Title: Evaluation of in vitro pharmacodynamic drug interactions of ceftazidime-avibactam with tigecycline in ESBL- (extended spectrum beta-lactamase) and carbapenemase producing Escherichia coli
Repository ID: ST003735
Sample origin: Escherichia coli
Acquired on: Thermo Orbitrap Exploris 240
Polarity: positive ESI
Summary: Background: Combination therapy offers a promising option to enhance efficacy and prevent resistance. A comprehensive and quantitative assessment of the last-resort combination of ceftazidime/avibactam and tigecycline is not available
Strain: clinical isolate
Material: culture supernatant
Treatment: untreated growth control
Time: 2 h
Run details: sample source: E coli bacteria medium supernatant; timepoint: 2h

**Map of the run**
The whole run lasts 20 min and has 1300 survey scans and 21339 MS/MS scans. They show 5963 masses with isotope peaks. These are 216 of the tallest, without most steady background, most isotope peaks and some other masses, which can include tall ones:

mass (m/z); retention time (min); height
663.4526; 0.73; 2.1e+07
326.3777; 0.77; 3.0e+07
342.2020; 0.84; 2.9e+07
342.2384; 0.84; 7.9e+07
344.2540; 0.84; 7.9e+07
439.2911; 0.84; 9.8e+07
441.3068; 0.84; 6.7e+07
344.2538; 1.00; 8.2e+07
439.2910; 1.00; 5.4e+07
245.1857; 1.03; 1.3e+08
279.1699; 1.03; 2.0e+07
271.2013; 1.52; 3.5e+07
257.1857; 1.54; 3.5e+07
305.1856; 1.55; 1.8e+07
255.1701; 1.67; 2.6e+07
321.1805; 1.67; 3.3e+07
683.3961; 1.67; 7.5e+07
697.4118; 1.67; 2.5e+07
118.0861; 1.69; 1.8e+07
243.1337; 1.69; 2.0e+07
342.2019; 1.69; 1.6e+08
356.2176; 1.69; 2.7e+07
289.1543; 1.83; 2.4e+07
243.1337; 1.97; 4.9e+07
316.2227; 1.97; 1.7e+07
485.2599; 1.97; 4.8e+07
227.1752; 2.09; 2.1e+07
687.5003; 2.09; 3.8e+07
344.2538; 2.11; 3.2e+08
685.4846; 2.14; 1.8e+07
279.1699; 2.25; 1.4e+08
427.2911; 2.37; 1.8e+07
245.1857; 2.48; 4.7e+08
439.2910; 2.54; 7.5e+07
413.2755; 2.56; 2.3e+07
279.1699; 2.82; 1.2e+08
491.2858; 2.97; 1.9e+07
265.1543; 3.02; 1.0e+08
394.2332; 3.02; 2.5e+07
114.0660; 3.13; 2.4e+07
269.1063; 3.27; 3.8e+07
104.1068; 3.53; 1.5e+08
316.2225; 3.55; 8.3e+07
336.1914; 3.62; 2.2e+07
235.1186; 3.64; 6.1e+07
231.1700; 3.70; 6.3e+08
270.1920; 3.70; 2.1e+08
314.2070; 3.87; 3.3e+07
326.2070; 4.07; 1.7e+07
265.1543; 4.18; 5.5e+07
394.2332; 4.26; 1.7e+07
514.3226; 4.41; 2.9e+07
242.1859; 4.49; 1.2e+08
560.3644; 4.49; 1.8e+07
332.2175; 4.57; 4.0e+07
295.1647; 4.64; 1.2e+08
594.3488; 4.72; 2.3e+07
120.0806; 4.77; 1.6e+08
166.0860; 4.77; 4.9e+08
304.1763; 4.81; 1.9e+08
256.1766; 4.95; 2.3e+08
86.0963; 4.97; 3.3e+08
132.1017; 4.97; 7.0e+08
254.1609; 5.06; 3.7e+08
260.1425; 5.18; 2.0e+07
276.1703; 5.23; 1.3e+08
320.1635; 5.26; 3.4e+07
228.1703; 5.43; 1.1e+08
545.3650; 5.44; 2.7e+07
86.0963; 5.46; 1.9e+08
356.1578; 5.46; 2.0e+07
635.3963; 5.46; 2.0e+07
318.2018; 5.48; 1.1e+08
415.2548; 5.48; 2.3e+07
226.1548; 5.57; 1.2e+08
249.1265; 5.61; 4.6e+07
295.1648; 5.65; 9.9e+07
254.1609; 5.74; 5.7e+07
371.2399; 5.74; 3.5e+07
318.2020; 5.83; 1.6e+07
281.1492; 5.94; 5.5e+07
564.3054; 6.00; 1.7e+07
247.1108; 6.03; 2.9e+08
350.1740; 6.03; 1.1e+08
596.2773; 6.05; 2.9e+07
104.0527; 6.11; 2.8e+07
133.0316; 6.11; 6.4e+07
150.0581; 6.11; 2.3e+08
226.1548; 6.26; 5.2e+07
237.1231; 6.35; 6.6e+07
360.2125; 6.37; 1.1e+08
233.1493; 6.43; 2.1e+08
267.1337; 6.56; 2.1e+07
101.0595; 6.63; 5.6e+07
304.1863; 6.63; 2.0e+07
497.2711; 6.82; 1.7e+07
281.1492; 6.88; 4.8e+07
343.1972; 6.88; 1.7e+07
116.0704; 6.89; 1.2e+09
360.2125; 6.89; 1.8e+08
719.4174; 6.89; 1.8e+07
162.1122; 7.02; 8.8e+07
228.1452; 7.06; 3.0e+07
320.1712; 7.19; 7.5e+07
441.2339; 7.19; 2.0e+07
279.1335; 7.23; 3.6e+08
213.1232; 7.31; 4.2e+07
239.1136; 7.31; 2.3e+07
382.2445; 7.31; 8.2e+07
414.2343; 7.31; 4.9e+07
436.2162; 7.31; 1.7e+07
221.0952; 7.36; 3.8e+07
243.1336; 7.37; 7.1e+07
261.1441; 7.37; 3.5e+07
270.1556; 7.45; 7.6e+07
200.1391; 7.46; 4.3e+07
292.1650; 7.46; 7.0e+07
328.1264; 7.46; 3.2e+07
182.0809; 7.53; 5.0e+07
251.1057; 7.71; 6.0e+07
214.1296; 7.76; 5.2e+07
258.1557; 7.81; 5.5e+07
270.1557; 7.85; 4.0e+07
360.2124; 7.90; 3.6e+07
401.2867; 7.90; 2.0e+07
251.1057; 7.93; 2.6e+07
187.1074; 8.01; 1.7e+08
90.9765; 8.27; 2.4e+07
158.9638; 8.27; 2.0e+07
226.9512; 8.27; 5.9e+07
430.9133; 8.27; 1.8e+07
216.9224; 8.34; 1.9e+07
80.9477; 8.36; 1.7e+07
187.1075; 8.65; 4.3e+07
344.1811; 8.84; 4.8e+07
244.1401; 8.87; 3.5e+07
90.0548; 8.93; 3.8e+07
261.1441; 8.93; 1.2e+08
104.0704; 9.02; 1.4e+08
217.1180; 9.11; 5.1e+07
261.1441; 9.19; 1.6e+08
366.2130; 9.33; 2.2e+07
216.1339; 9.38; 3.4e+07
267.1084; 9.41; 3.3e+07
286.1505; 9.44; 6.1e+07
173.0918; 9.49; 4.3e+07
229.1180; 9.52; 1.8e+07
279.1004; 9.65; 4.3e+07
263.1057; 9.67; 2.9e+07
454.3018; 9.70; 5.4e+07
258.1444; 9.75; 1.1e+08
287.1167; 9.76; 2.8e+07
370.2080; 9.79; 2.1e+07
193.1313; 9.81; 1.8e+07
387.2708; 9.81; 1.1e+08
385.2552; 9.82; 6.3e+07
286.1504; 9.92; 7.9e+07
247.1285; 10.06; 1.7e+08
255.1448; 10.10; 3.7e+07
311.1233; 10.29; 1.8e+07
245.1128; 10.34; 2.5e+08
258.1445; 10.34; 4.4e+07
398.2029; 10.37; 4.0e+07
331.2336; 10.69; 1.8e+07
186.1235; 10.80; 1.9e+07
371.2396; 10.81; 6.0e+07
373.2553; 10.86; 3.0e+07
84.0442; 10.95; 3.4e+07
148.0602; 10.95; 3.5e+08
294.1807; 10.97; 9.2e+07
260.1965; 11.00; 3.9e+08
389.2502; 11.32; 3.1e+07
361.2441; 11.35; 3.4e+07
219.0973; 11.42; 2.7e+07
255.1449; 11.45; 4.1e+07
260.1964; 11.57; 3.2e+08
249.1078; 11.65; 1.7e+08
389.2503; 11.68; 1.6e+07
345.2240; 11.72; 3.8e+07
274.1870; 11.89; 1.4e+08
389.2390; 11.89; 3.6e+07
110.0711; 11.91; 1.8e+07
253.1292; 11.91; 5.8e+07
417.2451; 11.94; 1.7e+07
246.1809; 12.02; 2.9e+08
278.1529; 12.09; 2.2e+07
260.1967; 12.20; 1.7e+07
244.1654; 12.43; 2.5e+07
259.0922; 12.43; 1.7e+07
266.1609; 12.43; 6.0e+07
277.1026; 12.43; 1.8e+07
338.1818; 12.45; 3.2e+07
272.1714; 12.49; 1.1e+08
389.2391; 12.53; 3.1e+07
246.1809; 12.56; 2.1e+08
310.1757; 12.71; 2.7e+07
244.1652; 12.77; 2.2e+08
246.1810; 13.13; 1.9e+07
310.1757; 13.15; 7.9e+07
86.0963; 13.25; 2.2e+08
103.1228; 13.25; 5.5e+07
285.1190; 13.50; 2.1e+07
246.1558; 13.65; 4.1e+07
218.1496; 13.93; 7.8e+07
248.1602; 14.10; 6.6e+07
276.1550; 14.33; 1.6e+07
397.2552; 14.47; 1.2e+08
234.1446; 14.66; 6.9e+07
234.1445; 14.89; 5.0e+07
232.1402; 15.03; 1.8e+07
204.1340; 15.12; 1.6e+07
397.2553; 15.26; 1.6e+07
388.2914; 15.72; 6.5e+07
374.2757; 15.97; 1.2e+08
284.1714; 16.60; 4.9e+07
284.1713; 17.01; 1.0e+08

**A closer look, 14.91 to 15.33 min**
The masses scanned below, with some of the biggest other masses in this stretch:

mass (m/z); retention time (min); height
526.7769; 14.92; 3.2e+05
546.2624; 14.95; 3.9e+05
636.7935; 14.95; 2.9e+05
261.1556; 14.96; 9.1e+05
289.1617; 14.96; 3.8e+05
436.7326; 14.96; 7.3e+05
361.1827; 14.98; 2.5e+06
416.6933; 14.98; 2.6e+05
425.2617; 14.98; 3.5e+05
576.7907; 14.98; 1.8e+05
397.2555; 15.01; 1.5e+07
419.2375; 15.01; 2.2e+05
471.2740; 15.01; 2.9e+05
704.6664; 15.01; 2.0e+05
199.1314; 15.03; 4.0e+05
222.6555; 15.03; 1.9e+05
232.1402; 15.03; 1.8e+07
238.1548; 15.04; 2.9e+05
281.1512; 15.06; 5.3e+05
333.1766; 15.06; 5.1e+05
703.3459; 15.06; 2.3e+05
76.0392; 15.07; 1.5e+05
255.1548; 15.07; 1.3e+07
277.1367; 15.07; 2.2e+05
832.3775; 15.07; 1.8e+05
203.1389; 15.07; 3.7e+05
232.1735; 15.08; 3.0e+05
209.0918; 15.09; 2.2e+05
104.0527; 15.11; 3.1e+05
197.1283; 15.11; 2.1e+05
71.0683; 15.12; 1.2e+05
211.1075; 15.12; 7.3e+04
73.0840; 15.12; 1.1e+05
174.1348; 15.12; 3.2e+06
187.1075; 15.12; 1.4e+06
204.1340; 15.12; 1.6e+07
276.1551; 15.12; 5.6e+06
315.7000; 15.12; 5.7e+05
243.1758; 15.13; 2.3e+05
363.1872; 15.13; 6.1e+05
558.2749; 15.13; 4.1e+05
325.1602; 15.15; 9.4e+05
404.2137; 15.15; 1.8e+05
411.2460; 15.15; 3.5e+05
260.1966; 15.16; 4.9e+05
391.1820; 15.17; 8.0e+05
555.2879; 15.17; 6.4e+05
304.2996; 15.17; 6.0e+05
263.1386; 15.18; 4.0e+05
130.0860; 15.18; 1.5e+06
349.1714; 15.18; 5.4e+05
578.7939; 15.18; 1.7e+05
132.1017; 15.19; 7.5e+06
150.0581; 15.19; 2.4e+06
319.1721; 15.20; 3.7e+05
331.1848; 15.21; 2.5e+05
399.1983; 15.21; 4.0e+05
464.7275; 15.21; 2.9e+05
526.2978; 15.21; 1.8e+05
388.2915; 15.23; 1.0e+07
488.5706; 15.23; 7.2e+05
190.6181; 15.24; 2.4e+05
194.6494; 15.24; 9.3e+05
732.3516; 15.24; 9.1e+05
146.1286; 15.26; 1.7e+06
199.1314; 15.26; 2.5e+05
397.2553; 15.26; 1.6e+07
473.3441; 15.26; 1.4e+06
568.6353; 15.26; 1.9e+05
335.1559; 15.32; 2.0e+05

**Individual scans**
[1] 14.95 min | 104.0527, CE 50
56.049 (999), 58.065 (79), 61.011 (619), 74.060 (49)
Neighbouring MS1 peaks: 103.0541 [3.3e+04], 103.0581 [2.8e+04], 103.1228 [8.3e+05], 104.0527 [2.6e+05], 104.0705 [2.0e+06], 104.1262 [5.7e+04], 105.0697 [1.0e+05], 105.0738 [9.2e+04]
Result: The ion is C4H10NS+. May be an in-source fragment.
Peaks:
61.011 C2H5S+ (loss of C2H5N)
58.065 C3H8N+ (loss of CH2S)
56.049 C3H6N+ (loss of CH4S)

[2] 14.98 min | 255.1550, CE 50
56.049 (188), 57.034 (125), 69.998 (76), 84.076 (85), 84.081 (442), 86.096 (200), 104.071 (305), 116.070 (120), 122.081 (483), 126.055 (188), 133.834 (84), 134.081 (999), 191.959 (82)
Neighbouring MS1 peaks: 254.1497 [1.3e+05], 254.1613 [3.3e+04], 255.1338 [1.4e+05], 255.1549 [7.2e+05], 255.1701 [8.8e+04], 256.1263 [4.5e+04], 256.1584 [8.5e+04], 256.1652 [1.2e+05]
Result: Likely formula C9H22N2O6 ([M+H]+, ion C9H23N2O6+).
Possible structures for C9H22N2O6 [M+H]+ (probability):
OCC(CO)(CO)NCNC(CO)(CO)CO (in silico) (21%)
other (79%)
Peaks:
134.081 C5H12NO3+ (loss of C4H11NO3)
126.055 C6H8NO2+
122.081 C4H12NO3+ (loss of C5H11NO3)
116.070 C5H10NO2+
104.071 C4H10NO2+ (loss of C5H13NO4)
86.096 C5H12N+ (loss of C4H11NO6)
84.081 C5H10N+
57.034 C3H5O+
56.049 C3H6N+

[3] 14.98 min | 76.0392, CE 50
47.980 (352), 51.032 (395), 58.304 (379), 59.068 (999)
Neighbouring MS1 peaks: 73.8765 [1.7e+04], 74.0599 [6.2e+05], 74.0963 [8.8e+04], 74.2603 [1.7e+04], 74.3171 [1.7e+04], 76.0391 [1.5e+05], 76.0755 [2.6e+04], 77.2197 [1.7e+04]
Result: Tentative composition C2H6NO2+. Some main peaks are unassigned, so the spectrum may be mixed.

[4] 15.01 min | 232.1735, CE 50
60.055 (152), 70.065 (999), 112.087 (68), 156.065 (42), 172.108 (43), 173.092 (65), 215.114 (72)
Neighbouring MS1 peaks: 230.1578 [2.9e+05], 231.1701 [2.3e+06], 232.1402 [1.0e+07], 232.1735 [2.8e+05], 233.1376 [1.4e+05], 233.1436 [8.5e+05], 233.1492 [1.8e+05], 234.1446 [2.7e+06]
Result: Likely formula C11H22N2O3 ([M+H]+, ion C11H23N2O3+). Likely class: Carboxylic acids and derivatives. What was isolated is the M+1 isotope of that ion. The spectrum may be mixed.

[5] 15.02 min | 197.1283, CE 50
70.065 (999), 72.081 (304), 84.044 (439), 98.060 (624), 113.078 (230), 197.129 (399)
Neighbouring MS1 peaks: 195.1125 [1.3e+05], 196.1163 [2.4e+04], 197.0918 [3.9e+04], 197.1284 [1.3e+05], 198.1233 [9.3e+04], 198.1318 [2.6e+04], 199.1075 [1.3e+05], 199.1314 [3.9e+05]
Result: Likely formula C10H16N2O2 ([M+H]+, ion C10H17N2O2+).
Possible structures for C10H18N2O3 [M+H-H2O]+ (probability):
Valylproline, CC(C)C(N)C(=O)N1CCCC1C(=O)O (10%)
other (90%)
Peaks:
197.129 C10H17N2O2+ precursor
98.060 C5H8NO+ (loss of C5H9NO)
84.044 C4H6NO+ (loss of C6H11NO)
72.081 C4H10N+ (loss of C6H7NO2)
70.065 C4H8N+ (loss of C6H9NO2)

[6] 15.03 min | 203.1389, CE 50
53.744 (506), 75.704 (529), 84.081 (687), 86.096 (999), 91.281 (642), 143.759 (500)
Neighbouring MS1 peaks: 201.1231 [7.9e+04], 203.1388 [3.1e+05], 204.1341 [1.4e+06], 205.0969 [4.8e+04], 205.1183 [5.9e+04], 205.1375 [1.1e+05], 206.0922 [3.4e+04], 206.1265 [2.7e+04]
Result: The ion is C9H19N2O3+. This scan alone may not settle the call. Some main peaks are unassigned, so the spectrum may be mixed.

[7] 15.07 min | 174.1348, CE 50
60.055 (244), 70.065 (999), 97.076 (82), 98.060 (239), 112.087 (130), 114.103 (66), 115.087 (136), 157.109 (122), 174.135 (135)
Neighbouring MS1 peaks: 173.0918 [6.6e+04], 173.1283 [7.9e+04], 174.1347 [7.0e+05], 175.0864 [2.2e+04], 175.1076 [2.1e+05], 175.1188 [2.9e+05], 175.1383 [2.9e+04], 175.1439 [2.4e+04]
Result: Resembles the [M+H]+ spectrum of Arginine (N=C(N)NCCCC(N)C(=O)O, m/z 175.1190); the precursor differs by +HN -O. That gives C6H15N5O ([M+H]+). Probably O replaced by NH (such as acid to amide); the site is not known. Treat the relationship as a lead only.
Peaks:
174.135 C6H16N5O+ precursor
157.109 C6H13N4O+ (loss of NH3)
115.087 C5H11N2O+ (loss of CH5N3)
114.103 C5H12N3+ (loss of CH4N2O)
112.087 C5H10N3+ (loss of CH6N2O)
97.076 C5H9N2+ (loss of CH7N3O)
70.065 C4H8N+ (loss of C2H8N4O)

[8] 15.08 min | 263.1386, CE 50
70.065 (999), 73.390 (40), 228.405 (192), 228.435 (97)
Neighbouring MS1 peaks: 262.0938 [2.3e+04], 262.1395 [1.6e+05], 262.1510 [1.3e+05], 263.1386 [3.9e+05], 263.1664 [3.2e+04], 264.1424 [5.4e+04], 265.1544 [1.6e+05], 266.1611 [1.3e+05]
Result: Likely formula C14H18N2O3 ([M+H]+, ion C14H19N2O3+). This scan alone may not settle the call.
Possible structures for C14H18N2O3 [M+H]+ (probability):
Prolylyphenylalanine, O=C(O)C(Cc1ccccc1)NC(=O)C1CCCN1 (29%)
other (71%)
Peaks:
70.065 C4H8N+ (loss of C10H11NO3)

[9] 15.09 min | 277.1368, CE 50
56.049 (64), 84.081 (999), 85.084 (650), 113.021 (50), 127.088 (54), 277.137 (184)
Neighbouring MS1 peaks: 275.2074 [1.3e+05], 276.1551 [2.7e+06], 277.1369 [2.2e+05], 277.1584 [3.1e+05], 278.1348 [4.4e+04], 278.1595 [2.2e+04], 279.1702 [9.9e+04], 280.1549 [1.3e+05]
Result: Appears at about the same time as scan 2, and together they fit one molecule, C9H22N2O6, as [M+H]+ there and [M+Na]+ here. That would make the ion C9H22N2NaO6+.
Peaks:
277.137 C9H22N2NaO6+ precursor
113.021 C3H6NaO3+ (loss of C6H16N2O3)
84.081 C5H10N+
56.049 C3H6N+

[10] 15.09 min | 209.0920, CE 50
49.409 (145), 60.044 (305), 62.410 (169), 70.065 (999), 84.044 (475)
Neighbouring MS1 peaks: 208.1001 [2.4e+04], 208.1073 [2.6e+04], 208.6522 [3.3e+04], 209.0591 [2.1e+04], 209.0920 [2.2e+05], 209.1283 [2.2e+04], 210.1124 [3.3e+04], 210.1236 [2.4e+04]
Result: Likely formula C10H12N2O3 ([M+H]+, ion C10H13N2O3+). Likely class: Carboxylic acids and derivatives.
Peaks:
84.044 C4H6NO+ (loss of C6H7NO2)
70.065 C4H8N+ (loss of C6H5NO3)
60.044 C2H6NO+ (loss of C8H7NO2)

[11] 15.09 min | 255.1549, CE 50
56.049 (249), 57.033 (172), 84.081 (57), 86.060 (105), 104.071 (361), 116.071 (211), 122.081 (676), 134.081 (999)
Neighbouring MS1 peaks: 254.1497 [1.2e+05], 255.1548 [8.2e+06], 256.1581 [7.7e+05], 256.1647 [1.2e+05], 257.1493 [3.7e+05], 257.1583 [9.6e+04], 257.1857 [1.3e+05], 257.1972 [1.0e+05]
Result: Likely formula C9H22N2O6 ([M+H]+, ion C9H23N2O6+).
Possible structures for C9H22N2O6 [M+H]+ (probability):
OCC(CO)(CO)NCNC(CO)(CO)CO (in silico) (21%)
other (79%)
Peaks:
134.081 C5H12NO3+ (loss of C4H11NO3)
122.081 C4H12NO3+ (loss of C5H11NO3)
116.071 C5H10NO2+
104.071 C4H10NO2+ (loss of C5H13NO4)
86.060 C4H8NO+
84.081 C5H10N+
57.033 C3H5O+
56.049 C3H6N+

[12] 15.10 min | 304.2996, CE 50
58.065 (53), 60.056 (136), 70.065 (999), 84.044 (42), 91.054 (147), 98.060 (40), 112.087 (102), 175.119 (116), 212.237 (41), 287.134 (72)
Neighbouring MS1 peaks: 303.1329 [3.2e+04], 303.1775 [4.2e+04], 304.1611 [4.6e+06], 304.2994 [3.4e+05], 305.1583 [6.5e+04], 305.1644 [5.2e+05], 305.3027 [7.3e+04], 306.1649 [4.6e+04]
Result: [M]+ of C21H38N; a weak lead is Benzododecinium, CCCCCCCCCCCC[N+](C)(C)Cc1ccccc1 or something close to it. The spectrum may be mixed.
Peaks:
212.237 C14H30N+ (loss of C7H8)
91.054 C7H7+
70.065 C4H8N+
58.065 C3H8N+

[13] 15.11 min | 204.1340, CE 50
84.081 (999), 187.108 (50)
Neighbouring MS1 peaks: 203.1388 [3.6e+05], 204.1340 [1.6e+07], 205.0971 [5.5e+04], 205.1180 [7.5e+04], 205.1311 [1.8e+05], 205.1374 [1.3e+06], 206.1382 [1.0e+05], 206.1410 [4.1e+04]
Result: Likely formula C8H17N3O3 ([M+H]+, ion C8H18N3O3+). Likely class: Carboxylic acids and derivatives.
Possible structures for C8H17N3O3 [M+H]+ (probability):
GK dipeptide, NCCCCC(NC(=O)CN)C(=O)O (31%)
lysylglycine, NCCCCC(N)C(=O)NCC(=O)O (10%)
other (59%)
Peaks:
187.108 C8H15N2O3+ (loss of NH3)
84.081 C5H10N+ (loss of C3H8N2O3)

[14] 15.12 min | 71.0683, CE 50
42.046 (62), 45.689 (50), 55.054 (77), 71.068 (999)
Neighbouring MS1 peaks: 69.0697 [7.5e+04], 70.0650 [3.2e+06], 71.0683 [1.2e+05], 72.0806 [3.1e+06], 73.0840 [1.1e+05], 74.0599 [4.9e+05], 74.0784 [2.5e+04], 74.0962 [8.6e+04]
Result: The ion is C4H8N+. What was isolated is the M+1 isotope of that ion.

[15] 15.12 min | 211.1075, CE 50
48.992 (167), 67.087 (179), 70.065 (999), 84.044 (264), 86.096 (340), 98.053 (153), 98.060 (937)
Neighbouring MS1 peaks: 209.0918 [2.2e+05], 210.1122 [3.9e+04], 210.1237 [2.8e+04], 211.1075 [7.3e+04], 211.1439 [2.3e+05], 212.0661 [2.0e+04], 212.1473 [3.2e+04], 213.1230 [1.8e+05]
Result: The ion is C10H15N2O3+.
Possible structures for C10H14N2O3 [M+H]+ (probability):
Cyclic-Pro-hyp, O=C1C2CC(O)CN2C(=O)C2CCCN12 (11%)
other (89%)
Peaks:
98.060 C5H8NO+ (loss of C5H7NO2)
86.096 C5H12N+ (loss of C5H3NO3)
84.044 C4H6NO+ (loss of C6H9NO2)
70.065 C4H8N+ (loss of C6H7NO3)

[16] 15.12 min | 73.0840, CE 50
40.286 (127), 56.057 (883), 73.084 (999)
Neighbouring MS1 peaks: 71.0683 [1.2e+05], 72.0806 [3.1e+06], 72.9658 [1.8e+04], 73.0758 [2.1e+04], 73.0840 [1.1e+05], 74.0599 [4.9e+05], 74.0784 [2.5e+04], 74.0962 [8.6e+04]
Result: The ion is C4H10N+. What was isolated is the M+1 isotope of that ion.

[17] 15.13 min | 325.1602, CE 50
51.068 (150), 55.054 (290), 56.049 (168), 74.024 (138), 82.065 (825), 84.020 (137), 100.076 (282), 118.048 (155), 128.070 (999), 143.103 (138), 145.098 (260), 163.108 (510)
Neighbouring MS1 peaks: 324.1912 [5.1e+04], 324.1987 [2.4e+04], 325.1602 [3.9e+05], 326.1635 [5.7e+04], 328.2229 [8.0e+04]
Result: Likely formula C12H24N2O8 ([M+H]+, ion C12H25N2O8+).
Possible structures for C12H24N2O8 [M+H]+ (probability):
5-(beta-galactosyloxy)-lysine, NCC(CCC(N)C(=O)O)OC1OC(CO)C(O)C(O)C1O (45%)
other (55%)
Peaks:
163.108 C6H15N2O3+ (loss of C6H10O5)
145.098 C6H13N2O2+ (loss of C6H12O6)
128.070 C6H10NO2+ (loss of C6H15NO6)
100.076 C5H10NO+
82.065 C5H8N+
74.024 C2H4NO2+
56.049 C3H6N+
55.054 C4H7+

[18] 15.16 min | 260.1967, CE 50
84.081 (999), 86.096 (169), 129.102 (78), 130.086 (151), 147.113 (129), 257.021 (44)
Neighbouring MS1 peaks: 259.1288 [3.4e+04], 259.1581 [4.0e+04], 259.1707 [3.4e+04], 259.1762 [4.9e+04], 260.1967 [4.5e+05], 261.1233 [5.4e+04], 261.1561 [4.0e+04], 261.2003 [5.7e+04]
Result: [M+H]+ of H-Lys-Leu-OH (C12H25N3O3); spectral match. CC(C)CC(NC(=O)C(N)CCCCN)C(=O)O The spectrum does not separate it from Lysyl-Isoleucine (CCC(C)C(NC(=O)C(N)CCCCN)C(=O)O). Belongs to Organic acids and derivatives > Carboxylic acids and derivatives.
Peaks:
147.113 C6H15N2O2+ (loss of C6H11NO)
130.086 C6H12NO2+ (loss of C6H14N2O)
129.102 C6H13N2O+ (loss of C6H13NO2)
86.096 C5H12N+ (loss of C7H14N2O3)
84.081 C5H10N+ (loss of C7H16N2O3)

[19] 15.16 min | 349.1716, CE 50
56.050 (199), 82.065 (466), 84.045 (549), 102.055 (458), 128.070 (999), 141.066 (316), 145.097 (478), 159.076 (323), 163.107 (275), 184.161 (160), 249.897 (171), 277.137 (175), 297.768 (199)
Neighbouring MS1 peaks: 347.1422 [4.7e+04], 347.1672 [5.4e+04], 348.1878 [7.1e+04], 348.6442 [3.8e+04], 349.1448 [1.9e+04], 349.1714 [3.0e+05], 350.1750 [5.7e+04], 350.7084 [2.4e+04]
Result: Likely formula C13H24N4O7 ([M+H]+, ion C13H25N4O7+).
Peaks:
163.107 C6H15N2O3+ (loss of C7H10N2O4)
159.076 C6H11N2O3+ (loss of C7H14N2O4)
145.097 C6H13N2O2+
141.066 C6H9N2O2+
128.070 C6H10NO2+
102.055 C4H8NO2+
84.045 C4H6NO+
82.065 C5H8N+
56.050 C3H6N+

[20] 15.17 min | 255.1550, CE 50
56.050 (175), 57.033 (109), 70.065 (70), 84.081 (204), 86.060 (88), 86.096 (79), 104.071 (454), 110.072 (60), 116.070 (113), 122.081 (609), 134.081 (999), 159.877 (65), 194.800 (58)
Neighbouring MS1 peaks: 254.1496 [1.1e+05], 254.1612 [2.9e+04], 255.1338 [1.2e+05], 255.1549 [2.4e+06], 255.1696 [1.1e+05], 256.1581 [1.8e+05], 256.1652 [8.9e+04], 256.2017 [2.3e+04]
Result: Likely formula C9H22N2O6 ([M+H]+, ion C9H23N2O6+).
Possible structures for C9H22N2O6 [M+H]+ (probability):
OCC(CO)(CO)NCNC(CO)(CO)CO (in silico) (21%)
other (79%)
Peaks:
134.081 C5H12NO3+ (loss of C4H11NO3)
122.081 C4H12NO3+ (loss of C5H11NO3)
116.070 C5H10NO2+
104.071 C4H10NO2+ (loss of C5H13NO4)
86.096 C5H12N+ (loss of C4H11NO6)
86.060 C4H8NO+
84.081 C5H10N+
70.065 C4H8N+
57.033 C3H5O+
56.050 C3H6N+

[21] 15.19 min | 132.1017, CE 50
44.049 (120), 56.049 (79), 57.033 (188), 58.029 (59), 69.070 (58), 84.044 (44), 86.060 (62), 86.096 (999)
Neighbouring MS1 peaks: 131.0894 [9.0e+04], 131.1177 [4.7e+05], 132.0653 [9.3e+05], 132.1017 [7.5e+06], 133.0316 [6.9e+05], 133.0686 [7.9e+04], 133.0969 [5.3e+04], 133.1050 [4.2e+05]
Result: The ion is C6H14NO2+. Likely class: Carboxylic acids and derivatives.
Peaks:
86.096 C5H12N+ (loss of CH2O2)
86.060 C4H8NO+ (loss of C2H6O)
84.044 C4H6NO+
69.070 C5H9+ (loss of CH5NO2)
58.029 C2H4NO+ (loss of C4H10O)
57.033 C3H5O+ (loss of C3H9NO)
56.049 C3H6N+ (loss of C3H8O2)
44.049 C2H6N+ (loss of C4H8O2)

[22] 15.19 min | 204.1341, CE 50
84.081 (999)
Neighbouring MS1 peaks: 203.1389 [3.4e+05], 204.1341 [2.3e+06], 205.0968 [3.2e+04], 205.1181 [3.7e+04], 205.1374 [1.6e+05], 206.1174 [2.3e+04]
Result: Likely formula C8H17N3O3 ([M+H]+, ion C8H18N3O3+). Likely class: Carboxylic acids and derivatives.
Possible structures for C8H17N3O3 [M+H]+ (probability):
GK dipeptide, NCCCCC(NC(=O)CN)C(=O)O (31%)
lysylglycine, NCCCCC(N)C(=O)NCC(=O)O (10%)
other (59%)
Peaks:
84.081 C5H10N+ (loss of C3H8N2O3)

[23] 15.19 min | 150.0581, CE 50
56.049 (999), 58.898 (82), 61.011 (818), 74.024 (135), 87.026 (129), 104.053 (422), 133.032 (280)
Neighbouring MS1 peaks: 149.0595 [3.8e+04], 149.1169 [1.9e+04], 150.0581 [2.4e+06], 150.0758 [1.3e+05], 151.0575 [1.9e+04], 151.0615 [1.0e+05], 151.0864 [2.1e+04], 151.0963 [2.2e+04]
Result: Neutral formula C5H11NO2S ([M+H]+); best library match Methionine, SMILES CSCCC(N)C(=O)O. Class: Organic acids and derivatives > Carboxylic acids and derivatives.
Peaks:
133.032 C5H9O2S+ (loss of NH3)
104.053 C4H10NS+ (loss of CH2O2)
87.026 C4H7S+ (loss of CH5NO2)
74.024 C2H4NO2+ (loss of C3H8S)
61.011 C2H5S+ (loss of C3H7NO2)
56.049 C3H6N+ (loss of C2H6O2S)

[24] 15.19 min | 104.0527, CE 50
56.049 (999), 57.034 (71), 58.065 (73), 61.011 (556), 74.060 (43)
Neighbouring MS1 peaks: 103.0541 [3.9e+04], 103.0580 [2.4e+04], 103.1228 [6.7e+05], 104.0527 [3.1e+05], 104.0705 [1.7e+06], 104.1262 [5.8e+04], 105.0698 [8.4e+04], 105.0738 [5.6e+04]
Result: The ion is C4H10NS+. May be an in-source fragment.
Peaks:
61.011 C2H5S+ (loss of C2H5N)
58.065 C3H8N+ (loss of CH2S)
56.049 C3H6N+ (loss of CH4S)

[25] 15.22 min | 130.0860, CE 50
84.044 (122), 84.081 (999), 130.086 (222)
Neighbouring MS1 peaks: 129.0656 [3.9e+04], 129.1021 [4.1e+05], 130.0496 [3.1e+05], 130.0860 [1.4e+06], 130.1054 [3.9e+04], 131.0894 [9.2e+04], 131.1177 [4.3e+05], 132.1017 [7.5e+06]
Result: The ion is C6H12NO2+. Likely class: Carboxylic acids and derivatives. May be an in-source fragment.
Peaks:
130.086 C6H12NO2+ precursor
84.081 C5H10N+ (loss of CH2O2)
84.044 C4H6NO+ (loss of C2H6O)

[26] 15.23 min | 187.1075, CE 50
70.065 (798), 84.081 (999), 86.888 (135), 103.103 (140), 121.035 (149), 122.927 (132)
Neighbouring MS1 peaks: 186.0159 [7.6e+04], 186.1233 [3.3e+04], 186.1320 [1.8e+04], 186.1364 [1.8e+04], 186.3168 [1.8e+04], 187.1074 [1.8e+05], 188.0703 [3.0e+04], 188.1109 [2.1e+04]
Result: The ion is C8H15N2O3+. Likely class: Carboxylic acids and derivatives.
Peaks:
84.081 C5H10N+ (loss of C3H5NO3)
70.065 C4H8N+ (loss of C4H7NO3)

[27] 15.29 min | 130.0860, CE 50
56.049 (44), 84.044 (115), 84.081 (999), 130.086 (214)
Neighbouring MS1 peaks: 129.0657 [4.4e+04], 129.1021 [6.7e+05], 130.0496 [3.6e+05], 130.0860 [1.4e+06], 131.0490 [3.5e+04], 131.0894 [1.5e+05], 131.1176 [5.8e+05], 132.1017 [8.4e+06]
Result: The ion is C6H12NO2+. Likely class: Carboxylic acids and derivatives.
Peaks:
130.086 C6H12NO2+ precursor
84.081 C5H10N+ (loss of CH2O2)
84.044 C4H6NO+ (loss of C2H6O)
56.049 C3H6N+ (loss of C3H6O2)

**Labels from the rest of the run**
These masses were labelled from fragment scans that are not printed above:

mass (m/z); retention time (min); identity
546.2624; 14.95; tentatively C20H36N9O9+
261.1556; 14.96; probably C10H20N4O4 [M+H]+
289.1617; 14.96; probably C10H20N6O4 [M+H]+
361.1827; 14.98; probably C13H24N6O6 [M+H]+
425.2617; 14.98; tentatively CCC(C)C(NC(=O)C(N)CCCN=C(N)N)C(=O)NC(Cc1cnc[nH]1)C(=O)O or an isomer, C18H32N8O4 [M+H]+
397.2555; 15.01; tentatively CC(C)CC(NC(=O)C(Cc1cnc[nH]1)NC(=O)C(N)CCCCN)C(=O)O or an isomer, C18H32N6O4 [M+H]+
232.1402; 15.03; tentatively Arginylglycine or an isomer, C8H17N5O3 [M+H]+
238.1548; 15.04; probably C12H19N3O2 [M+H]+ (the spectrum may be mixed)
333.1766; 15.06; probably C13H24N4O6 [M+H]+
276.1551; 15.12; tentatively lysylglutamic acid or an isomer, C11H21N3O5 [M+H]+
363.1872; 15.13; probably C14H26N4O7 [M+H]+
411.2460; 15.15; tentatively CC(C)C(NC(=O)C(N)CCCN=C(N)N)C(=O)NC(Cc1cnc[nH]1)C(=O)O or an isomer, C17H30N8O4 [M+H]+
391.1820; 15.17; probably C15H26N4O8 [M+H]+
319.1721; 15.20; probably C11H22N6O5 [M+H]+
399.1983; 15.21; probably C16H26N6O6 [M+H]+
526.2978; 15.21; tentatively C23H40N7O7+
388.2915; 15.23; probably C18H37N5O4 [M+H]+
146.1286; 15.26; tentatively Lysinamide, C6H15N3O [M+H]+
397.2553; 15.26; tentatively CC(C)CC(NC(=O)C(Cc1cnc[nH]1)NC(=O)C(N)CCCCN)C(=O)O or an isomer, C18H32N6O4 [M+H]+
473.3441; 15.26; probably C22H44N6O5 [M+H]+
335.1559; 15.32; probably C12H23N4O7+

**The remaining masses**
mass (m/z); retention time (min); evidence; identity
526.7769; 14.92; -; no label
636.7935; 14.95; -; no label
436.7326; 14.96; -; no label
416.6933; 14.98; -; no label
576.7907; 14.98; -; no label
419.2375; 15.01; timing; probably [M+Na]+ of the molecule that gives 397.2555 (C18H32N6O4)
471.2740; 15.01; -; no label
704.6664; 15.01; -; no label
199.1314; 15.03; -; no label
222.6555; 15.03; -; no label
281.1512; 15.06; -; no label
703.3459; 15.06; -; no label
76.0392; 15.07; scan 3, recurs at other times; tentatively C2H6NO2+ (the spectrum may be mixed) (perhaps background, or a peak's tail)
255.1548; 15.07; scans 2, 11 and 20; probably C9H22N2O6 [M+H]+
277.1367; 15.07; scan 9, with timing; probably [M+Na]+ of the molecule that gives 255.1548 (C9H22N2O6)
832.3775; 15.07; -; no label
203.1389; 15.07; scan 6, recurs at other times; probably C9H19N2O3+ (the spectrum may be mixed) (perhaps background, or a peak's tail)
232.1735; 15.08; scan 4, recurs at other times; perhaps an isotope peak of C11H23N2O3+ (perhaps background, or a peak's tail)
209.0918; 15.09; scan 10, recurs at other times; probably C10H12N2O3 [M+H]+ (perhaps background, or a peak's tail)
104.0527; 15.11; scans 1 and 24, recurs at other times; C4H10NS+ (perhaps background, or a peak's tail)
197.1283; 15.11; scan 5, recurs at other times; probably C10H16N2O2 [M+H]+ (perhaps background, or a peak's tail)
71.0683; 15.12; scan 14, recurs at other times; perhaps an isotope peak of C4H8N+ (perhaps background, or a peak's tail)
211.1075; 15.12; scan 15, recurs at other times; C10H15N2O3+ (perhaps background, or a peak's tail)
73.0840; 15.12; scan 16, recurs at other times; perhaps an isotope peak of C4H10N+ (perhaps background, or a peak's tail)
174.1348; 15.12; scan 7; probably C6H15N5O [M+H]+
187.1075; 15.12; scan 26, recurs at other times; C8H15N2O3+ (perhaps background, or a peak's tail)
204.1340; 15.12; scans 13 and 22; probably C8H17N3O3 [M+H]+
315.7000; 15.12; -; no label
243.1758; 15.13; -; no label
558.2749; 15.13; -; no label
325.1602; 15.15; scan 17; probably C12H24N2O8 [M+H]+
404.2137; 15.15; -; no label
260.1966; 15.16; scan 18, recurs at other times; putatively H-Lys-Leu-OH or an isomer, C12H25N3O3 [M+H]+ (perhaps background, or a peak's tail)
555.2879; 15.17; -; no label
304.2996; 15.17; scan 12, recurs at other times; tentatively Benzododecinium or an isomer, C21H38N [M]+ (the spectrum may be mixed), usually a lab contaminant (perhaps background, or a peak's tail)
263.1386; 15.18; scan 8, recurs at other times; probably C14H18N2O3 [M+H]+ (perhaps background, or a peak's tail)
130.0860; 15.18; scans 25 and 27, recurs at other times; C6H12NO2+ (perhaps background, or a peak's tail)
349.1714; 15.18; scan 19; probably C13H24N4O7 [M+H]+
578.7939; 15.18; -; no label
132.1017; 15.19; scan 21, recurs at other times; C6H14NO2+ (perhaps background, or a peak's tail)
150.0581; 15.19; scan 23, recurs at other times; putatively Methionine, C5H11NO2S [M+H]+ (perhaps background, or a peak's tail)
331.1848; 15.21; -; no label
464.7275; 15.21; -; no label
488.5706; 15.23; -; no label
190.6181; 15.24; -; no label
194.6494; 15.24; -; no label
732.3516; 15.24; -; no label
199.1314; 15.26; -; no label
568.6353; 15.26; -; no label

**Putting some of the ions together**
- At 15.01 min, 2 masses probably come from one molecule, tentatively CC(C)CC(NC(=O)C(Cc1cnc[nH]1)NC(=O)C(N)CCCCN)C(=O)O or an isomer (C18H32N6O4): 397.2555 [M+H]+ and 419.2375 [M+Na]+.
- At 15.07 min, 2 masses probably come from one molecule, C9H22N2O6: 255.1548 [M+H]+ and 277.1367 [M+Na]+.